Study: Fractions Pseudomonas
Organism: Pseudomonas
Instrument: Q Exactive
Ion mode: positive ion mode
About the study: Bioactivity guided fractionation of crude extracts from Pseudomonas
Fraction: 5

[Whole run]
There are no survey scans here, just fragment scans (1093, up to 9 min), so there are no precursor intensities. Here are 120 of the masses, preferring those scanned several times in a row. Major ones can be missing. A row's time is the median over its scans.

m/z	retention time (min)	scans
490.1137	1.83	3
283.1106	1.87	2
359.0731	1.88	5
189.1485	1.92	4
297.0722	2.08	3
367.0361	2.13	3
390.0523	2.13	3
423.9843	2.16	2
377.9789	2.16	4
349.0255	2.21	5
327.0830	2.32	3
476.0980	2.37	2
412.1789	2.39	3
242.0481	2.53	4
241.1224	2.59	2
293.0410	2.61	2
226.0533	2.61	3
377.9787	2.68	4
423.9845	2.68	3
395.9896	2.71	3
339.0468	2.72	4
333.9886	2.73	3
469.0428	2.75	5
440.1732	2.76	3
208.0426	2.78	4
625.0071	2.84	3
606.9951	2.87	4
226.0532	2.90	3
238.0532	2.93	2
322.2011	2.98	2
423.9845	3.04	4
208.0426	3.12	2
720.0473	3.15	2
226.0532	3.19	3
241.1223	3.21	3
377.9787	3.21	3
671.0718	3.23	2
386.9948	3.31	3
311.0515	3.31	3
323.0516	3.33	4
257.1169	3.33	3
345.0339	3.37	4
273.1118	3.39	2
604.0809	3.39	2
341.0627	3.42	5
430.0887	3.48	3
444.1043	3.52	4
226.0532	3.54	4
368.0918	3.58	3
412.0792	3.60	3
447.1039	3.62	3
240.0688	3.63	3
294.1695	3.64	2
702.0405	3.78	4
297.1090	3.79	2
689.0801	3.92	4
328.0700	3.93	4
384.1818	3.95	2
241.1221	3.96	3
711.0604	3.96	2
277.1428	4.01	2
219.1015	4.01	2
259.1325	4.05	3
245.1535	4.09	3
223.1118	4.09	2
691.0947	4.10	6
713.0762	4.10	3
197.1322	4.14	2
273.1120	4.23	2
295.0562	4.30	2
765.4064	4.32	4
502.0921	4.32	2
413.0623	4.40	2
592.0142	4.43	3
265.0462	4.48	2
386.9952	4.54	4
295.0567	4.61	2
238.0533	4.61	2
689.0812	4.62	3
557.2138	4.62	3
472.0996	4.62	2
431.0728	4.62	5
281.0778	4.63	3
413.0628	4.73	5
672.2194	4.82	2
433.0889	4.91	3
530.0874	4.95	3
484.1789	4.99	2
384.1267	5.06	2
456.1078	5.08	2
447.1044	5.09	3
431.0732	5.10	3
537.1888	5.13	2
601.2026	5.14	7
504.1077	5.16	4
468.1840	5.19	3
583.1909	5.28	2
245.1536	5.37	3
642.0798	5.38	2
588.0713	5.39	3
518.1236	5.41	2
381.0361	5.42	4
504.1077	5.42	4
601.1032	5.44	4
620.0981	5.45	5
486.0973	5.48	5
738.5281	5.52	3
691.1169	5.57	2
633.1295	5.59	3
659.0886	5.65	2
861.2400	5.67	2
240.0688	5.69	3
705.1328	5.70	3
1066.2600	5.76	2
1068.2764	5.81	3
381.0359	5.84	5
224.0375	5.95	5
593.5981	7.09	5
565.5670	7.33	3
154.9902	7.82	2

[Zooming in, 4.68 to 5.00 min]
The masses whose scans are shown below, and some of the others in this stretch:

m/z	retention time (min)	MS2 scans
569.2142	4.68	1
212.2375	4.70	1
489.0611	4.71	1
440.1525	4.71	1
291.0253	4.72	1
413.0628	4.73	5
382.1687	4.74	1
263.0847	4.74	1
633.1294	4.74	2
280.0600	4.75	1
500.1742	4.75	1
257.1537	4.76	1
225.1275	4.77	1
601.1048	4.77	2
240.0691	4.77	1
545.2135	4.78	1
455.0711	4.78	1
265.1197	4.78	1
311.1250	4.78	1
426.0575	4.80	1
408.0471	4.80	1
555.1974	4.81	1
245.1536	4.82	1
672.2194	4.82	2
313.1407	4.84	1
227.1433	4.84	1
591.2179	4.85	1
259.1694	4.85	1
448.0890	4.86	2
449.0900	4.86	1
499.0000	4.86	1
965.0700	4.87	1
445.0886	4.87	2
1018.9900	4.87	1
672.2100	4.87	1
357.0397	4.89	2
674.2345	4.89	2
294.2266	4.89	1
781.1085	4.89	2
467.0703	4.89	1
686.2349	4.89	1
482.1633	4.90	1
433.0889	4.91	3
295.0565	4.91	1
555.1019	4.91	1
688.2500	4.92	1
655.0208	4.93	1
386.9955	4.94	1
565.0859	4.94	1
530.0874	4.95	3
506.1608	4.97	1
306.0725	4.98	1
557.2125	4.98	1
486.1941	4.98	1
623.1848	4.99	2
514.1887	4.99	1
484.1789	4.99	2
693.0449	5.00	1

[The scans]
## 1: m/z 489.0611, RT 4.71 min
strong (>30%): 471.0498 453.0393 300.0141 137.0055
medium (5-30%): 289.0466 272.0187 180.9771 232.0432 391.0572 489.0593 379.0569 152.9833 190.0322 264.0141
Mass differences fit H2O to 471.0498, 2 H2O to 453.0393. Candidate ion formulas, none certain: C18H21N2O10S2+ 0.13.

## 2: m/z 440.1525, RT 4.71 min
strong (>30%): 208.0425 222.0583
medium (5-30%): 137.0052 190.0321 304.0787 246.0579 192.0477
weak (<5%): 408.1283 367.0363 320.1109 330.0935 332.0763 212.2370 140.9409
Candidate ion formulas, none certain: C24H26NO5S+ 0.83. If right, neutral C24H25NO5S, [M+H]+. Under C24H26NO5S+: fragments: 408.1283 C23H22NO4S+, 304.0787 C19H14NOS+, 246.0579 C13H12NO2S+, 222.0583 C11H12NO2S+, 208.0425 C10H10NO2S+, 192.0477 C10H10NOS+, 190.0321 C10H8NOS+, 137.0052 C7H5OS+.

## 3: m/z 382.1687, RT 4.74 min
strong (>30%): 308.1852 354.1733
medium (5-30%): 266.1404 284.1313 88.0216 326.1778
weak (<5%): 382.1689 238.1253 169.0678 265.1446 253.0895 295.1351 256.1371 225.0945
Mass differences fit CO to 354.1733. Candidate ion formulas, none certain: C19H28NO5S+ 0.45.

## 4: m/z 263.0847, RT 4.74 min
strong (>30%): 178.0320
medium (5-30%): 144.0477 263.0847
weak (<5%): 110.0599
Ion C13H15N2O2S+, likely [M+H]+ of C13H14N2O2S; structure open.
Annotated peaks:
144.0477: C6H10NOS+ (C7H5NO lost)
178.0320: C9H8NOS+ (C4H7NO lost)
263.0847: C13H15N2O2S+ precursor

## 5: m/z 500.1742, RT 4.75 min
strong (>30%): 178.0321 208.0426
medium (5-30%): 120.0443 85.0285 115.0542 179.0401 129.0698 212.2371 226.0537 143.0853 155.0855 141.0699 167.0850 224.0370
Candidate ion formulas, none certain: C26H30NO7S+ 0.69. If right, neutral C26H29NO7S, [M+H]+. Under C26H30NO7S+: peaks explained: 226.0537 C10H12NO3S+, 224.0370 C10H10NO3S+, 208.0426 C10H10NO2S+, 178.0321 C9H8NOS+, 167.0850 C13H11+, 155.0855 C12H11+, 143.0853 C11H11+, 141.0699 C11H9+, 129.0698 C10H9+, 120.0443 C7H6NO+, 115.0542 C9H7+, 85.0285 C4H5O2+.

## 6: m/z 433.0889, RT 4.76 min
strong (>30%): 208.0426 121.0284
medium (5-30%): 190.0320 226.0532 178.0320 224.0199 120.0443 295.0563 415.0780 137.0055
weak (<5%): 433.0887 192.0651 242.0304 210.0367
Ion C20H21N2O5S2+, likely [M+H]+ of C20H20N2O5S2; structure open. Likely class: Phenols.
Annotated peaks:
120.0443: C7H6NO+
121.0284: C7H5O2+
137.0055: C7H5OS+
178.0320: C9H8NOS+
190.0320: C10H8NOS+
208.0426: C10H10NO2S+
224.0199: C10H10NOS2+
226.0532: C10H12NO3S+
295.0563: C13H15N2O2S2+ (C7H6O3 lost)
415.0780: C20H19N2O4S2+ (H2O lost)
433.0887: C20H21N2O5S2+ precursor

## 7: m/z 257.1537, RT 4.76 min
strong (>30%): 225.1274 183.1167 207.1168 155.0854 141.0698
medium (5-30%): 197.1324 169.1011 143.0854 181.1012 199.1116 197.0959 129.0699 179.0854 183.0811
Ion formula C17H21O2+; adduct and structure open.
Annotated peaks:
129.0699: C10H9+ (C7H12O2 lost)
141.0698: C11H9+ (C6H12O2 lost)
143.0854: C11H11+ (C6H10O2 lost)
155.0854: C12H11+ (C5H10O2 lost)
169.1011: C13H13+ (C4H8O2 lost)
179.0854: C14H11+
181.1012: C14H13+ (C3H8O2 lost)
183.0811: C13H11O+ (C4H10O lost)
183.1167: C14H15+ (C3H6O2 lost)
197.0959: C14H13O+ (C3H8O lost)
197.1324: C15H17+ (C2H4O2 lost)
199.1116: C14H15O+ (C3H6O lost)
207.1168: C16H15+
225.1274: C16H17O+ (CH4O lost)

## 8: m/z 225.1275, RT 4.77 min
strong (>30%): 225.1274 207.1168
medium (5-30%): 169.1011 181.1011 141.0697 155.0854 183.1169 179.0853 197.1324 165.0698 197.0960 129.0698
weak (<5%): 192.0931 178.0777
Ion formula C16H17O+; adduct and structure open.
Annotated peaks:
129.0698: C10H9+ (C6H8O lost)
141.0697: C11H9+ (C5H8O lost)
155.0854: C12H11+ (C4H6O lost)
165.0698: C13H9+ (C3H8O lost)
169.1011: C13H13+ (C3H4O lost)
179.0853: C14H11+ (C2H6O lost)
181.1011: C14H13+ (C2H4O lost)
183.1169: C14H15+ (C2H2O lost)
197.0960: C14H13O+ (C2H4 lost)
197.1324: C15H17+ (CO lost)
207.1168: C16H15+ (H2O lost)
225.1274: C16H17O+ precursor

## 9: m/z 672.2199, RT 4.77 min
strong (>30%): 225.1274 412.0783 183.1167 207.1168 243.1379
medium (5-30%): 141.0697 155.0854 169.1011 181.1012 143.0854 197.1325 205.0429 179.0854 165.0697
Small ions: 169.1011 C13H13+, 155.0854 C12H11+, 143.0854 C11H11+, 141.0697 C11H9+.

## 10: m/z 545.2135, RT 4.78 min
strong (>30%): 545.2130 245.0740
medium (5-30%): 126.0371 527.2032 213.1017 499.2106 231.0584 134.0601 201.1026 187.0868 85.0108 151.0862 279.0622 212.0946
Mass differences fit H2O to 527.2032. Candidate ion formulas, none certain: C28H37N2O5S2+ 0.34.

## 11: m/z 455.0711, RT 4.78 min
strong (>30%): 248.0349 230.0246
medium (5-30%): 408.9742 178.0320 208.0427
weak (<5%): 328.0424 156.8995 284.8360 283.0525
Ion C20H20N2NaO5S2+, likely [M+Na]+ of C20H20N2O5S2; structure open. This ion alone may not settle the call.
Annotated peaks:
178.0320: C9H8NOS+
208.0427: C10H10NO2S+

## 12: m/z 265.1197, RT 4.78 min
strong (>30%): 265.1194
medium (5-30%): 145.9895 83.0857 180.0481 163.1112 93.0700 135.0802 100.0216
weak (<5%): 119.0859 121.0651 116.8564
Ion formula C16H18NaO2+; adduct and structure open. This ion alone may not settle the call.
Annotated peaks:
83.0857: C6H11+ (C10H7NaO2 lost)
93.0700: C7H9+ (C9H9NaO2 lost)
119.0859: C9H11+ (C7H7NaO2 lost)
121.0651: C8H9O+ (C8H9NaO lost)
135.0802: C9H11O+ (C7H7NaO lost)
163.1112: C11H15O+ (C5H3NaO lost)
265.1194: C16H18NaO2+ precursor

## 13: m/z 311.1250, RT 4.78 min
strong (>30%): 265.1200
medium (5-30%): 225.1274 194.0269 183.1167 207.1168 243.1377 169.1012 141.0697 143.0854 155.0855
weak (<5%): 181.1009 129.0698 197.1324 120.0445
Ion formula C17H20NaO4+; adduct and structure open. This ion alone may not settle the call.
Annotated peaks:
129.0698: C10H9+ (C7H11NaO4 lost)
141.0697: C11H9+ (C6H11NaO4 lost)
143.0854: C11H11+ (C6H9NaO4 lost)
155.0855: C12H11+ (C5H9NaO4 lost)
169.1012: C13H13+ (C4H7NaO4 lost)
181.1009: C14H13+ (C3H7NaO4 lost)
183.1167: C14H15+ (C3H5NaO4 lost)
207.1168: C16H15+
225.1274: C16H17O+ (CH3NaO3 lost)
243.1377: C16H19O2+ (CHNaO2 lost)
265.1200: C16H18NaO2+ (CH2O2 lost)

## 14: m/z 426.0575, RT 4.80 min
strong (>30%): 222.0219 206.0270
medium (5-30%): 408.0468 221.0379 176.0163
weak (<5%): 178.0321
Tentative composition C20H16N3O4S2+.
Annotated peaks:
176.0163: C9H6NOS+
206.0270: C10H8NO2S+
222.0219: C10H8NO3S+
408.0468: C20H14N3O3S2+ (H2O lost)

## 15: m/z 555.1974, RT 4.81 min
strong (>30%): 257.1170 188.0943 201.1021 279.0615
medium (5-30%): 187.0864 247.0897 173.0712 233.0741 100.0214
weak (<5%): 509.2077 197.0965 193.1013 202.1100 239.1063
Candidate ion formulas, none certain: C29H35N2O5S2+ 0.12.

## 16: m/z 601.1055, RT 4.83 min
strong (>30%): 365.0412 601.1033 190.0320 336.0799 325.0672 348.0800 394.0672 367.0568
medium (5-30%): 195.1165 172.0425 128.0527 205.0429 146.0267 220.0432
Unassigned.

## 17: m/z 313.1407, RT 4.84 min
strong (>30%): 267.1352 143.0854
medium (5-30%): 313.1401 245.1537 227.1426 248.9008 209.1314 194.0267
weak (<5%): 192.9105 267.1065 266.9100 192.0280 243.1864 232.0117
Tentative composition C17H22NaO4+.
Annotated peaks:
143.0854: C11H11+ (C6H11NaO4 lost)
209.1314: C16H17+
227.1426: C16H19O+ (CH3NaO3 lost)
245.1537: C16H21O2+ (CHNaO2 lost)
267.1352: C16H20NaO2+ (CH2O2 lost)
313.1401: C17H22NaO4+ precursor

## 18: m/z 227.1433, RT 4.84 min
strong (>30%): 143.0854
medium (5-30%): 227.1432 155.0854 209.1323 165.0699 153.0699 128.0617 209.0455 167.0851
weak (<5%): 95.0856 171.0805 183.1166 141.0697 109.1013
Ion formula C16H19O+; adduct and structure open.
Annotated peaks:
143.0854: C11H11+ (C5H8O lost)
153.0699: C12H9+ (C4H10O lost)
155.0854: C12H11+ (C4H8O lost)
165.0699: C13H9+
167.0851: C13H11+ (C3H8O lost)
209.1323: C16H17+ (H2O lost)
227.1432: C16H19O+ precursor

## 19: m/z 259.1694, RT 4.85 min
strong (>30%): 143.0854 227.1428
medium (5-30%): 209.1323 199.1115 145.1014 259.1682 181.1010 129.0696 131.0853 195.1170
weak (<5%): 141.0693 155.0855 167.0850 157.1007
Ion formula C17H23O2+; adduct and structure open.
Annotated peaks:
129.0696: C10H9+ (C7H14O2 lost)
131.0853: C10H11+ (C7H12O2 lost)
143.0854: C11H11+ (C6H12O2 lost)
145.1014: C11H13+ (C6H10O2 lost)
181.1010: C14H13+
195.1170: C15H15+
199.1115: C14H15O+ (C3H8O lost)
209.1323: C16H17+
227.1428: C16H19O+ (CH4O lost)
259.1682: C17H23O2+ precursor

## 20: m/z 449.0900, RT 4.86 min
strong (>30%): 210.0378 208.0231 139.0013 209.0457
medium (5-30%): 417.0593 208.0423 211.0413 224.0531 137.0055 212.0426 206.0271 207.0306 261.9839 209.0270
Tentative composition C21H22NO6S2+. What was isolated is the M+1 isotope of that ion.

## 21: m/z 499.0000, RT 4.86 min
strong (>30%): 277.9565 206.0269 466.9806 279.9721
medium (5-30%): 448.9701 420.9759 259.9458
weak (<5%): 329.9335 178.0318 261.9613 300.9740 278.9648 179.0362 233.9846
Likely inorganic or metal-containing ion.

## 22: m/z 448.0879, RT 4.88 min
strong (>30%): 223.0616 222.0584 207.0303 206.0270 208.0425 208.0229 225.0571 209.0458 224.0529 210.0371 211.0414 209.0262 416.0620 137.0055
Ion C21H22NO6S2+, likely [M+H]+ of C21H21NO6S2; structure open.
Annotated peaks:
137.0055: C7H5OS+
206.0270: C10H8NO2S+
207.0303: C11H11S2+
208.0229: C9H6NO5+
208.0425: C10H10NO2S+
209.0262: C10H9O3S+
209.0458: C11H13S2+
210.0371: C13H8NS+
222.0584: C11H12NO2S+
223.0616: C12H15S2+
224.0529: C14H10NS+
416.0620: C20H18NO5S2+ (CH4O lost)

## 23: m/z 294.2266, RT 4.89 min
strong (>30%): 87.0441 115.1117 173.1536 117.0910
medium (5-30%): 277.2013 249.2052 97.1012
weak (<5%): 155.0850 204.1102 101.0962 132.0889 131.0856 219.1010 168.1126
Ion C14H32NO5+, likely [M+NH4]+ of C14H28O5; structure open.
Annotated peaks:
87.0441: C4H7O2+
97.1012: C7H13+
115.1117: C7H15O+ (C7H17NO4 lost)
117.0910: C6H13O2+ (C8H19NO3 lost)
173.1536: C10H21O2+ (C4H11NO3 lost)
249.2052: C13H29O4+ (CH3NO lost)
277.2013: C14H29O5+ (NH3 lost)
Possible structures for C14H28O5 [M+NH4]+ (probability):
2-[2-(2-butoxypropoxy)propoxy]propyl formate, CCCCOC(C)COC(C)COC(C)COC=O 0.09
CCCCOCC(C)OCC(C)OCC(C)OC=O (in silico) 0.07
CCCCOCCCOCCCOCCCOC=O (in silico) 0.03
2-[2-(2-butan-2-yloxypropoxy)propoxy]propyl formate, CCC(C)OC(C)COC(C)COC(C)COC=O 0.03
other 0.78

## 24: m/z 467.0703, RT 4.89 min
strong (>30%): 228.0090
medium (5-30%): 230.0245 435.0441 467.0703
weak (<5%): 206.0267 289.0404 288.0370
Tentative composition C21H20N2NaO5S2+. This ion alone may not settle the call.
Annotated peaks:
228.0090: C10H7NNaO2S+
435.0441: C20H16N2NaO4S2+ (CH4O lost)
467.0703: C21H20N2NaO5S2+ precursor

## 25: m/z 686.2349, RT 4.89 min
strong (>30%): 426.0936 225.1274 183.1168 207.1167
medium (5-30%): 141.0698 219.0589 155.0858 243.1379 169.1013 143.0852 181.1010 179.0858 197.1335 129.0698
Small ions: 169.1013 C13H13+, 155.0858 C12H11+, 143.0852 C11H11+, 141.0698 C11H9+, 129.0698 C10H9+.

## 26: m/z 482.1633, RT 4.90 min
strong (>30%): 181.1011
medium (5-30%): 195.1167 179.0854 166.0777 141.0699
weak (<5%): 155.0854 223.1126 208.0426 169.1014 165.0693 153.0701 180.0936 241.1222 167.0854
Candidate ion formulas, none certain: C20H29NNaO11+ 0.58; C26H28NO6S+ 0.41. If right, neutral C20H29NO11, [M+Na]+. Under C20H29NNaO11+: fragments: 195.1167 C15H15+, 181.1011 C14H13+, 179.0854 C14H11+, 141.0699 C11H9+.

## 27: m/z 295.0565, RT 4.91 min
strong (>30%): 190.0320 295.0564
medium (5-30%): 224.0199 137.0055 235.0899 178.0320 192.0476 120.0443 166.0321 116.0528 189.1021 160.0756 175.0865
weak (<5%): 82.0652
Ion C13H15N2O2S2+, likely [M+H]+ of C13H14N2O2S2; structure open.
Annotated peaks:
116.0528: C5H10NS+ (C8H5NO2S lost)
120.0443: C7H6NO+ (C6H9NOS2 lost)
137.0055: C7H5OS+ (C6H10N2OS lost)
160.0756: C10H10NO+ (C3H5NOS2 lost)
166.0321: C8H8NOS+ (C5H7NOS lost)
175.0865: C10H11N2O+ (C3H4OS2 lost)
178.0320: C9H8NOS+ (C4H7NOS lost)
189.1021: C11H13N2O+ (C2H2OS2 lost)
190.0320: C10H8NOS+ (C3H7NOS lost)
192.0476: C10H10NOS+ (C3H5NOS lost)
224.0199: C10H10NOS2+ (C3H5NO lost)
235.0899: C12H15N2OS+ (COS lost)
295.0564: C13H15N2O2S2+ precursor

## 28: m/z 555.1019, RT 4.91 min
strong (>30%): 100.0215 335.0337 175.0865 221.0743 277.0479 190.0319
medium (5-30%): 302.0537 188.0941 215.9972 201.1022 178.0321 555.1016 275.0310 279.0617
Candidate ion formulas, none certain: C21H23N4O12S+ 0.17.

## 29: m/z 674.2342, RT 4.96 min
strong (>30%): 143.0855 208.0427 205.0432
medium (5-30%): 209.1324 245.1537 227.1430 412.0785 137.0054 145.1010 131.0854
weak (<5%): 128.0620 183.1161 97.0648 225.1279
Small ions: 145.1010 C11H13+, 143.0855 C11H11+, 131.0854 C10H11+.

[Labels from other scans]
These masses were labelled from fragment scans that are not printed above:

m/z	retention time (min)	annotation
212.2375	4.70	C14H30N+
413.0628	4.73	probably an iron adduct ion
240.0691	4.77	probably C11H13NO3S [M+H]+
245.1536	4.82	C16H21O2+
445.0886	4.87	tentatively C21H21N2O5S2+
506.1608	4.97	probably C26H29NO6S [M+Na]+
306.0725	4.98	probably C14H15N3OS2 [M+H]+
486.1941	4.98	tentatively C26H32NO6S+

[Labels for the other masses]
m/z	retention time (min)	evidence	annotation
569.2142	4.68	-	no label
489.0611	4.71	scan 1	no label
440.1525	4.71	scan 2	no label
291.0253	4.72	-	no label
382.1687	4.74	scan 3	no label
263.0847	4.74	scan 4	probably C13H14N2O2S [M+H]+
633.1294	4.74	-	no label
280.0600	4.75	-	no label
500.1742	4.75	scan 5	no label
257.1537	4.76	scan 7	C17H21O2+
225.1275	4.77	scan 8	C16H17O+
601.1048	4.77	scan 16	no label
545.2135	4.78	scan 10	no label
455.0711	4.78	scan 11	probably C20H20N2O5S2 [M+Na]+
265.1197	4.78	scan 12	probably C16H18NaO2+
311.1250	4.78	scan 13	probably C17H20NaO4+
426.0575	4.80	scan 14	tentatively C20H16N3O4S2+
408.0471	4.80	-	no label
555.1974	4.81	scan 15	no label
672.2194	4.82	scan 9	no label
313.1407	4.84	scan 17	tentatively C17H22NaO4+
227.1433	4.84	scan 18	C16H19O+
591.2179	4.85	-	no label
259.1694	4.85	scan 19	C17H23O2+
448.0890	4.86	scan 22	probably C21H21NO6S2 [M+H]+
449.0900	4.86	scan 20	perhaps an isotope peak of C21H22NO6S2+
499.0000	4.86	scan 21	probably an inorganic or metal-containing ion
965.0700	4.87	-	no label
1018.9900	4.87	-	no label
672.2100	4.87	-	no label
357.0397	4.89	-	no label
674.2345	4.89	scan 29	no label
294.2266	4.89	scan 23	probably C14H28O5 [M+NH4]+
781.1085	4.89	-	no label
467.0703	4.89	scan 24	tentatively C21H20N2NaO5S2+
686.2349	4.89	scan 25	no label
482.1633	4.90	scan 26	no label
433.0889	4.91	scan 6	probably C20H20N2O5S2 [M+H]+
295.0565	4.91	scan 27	probably C13H14N2O2S2 [M+H]+
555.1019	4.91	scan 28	no label
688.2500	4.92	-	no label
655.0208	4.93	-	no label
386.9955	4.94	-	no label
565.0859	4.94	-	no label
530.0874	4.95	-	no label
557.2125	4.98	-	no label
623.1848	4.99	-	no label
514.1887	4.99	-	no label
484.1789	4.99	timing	probably [M+H]+ of the molecule that gives 506.1608 (C26H29NO6S)
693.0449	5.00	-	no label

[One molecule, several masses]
- At 4.97 min, 2 masses probably come from one molecule, C26H29NO6S: 506.1608 [M+Na]+ and 484.1789 [M+H]+.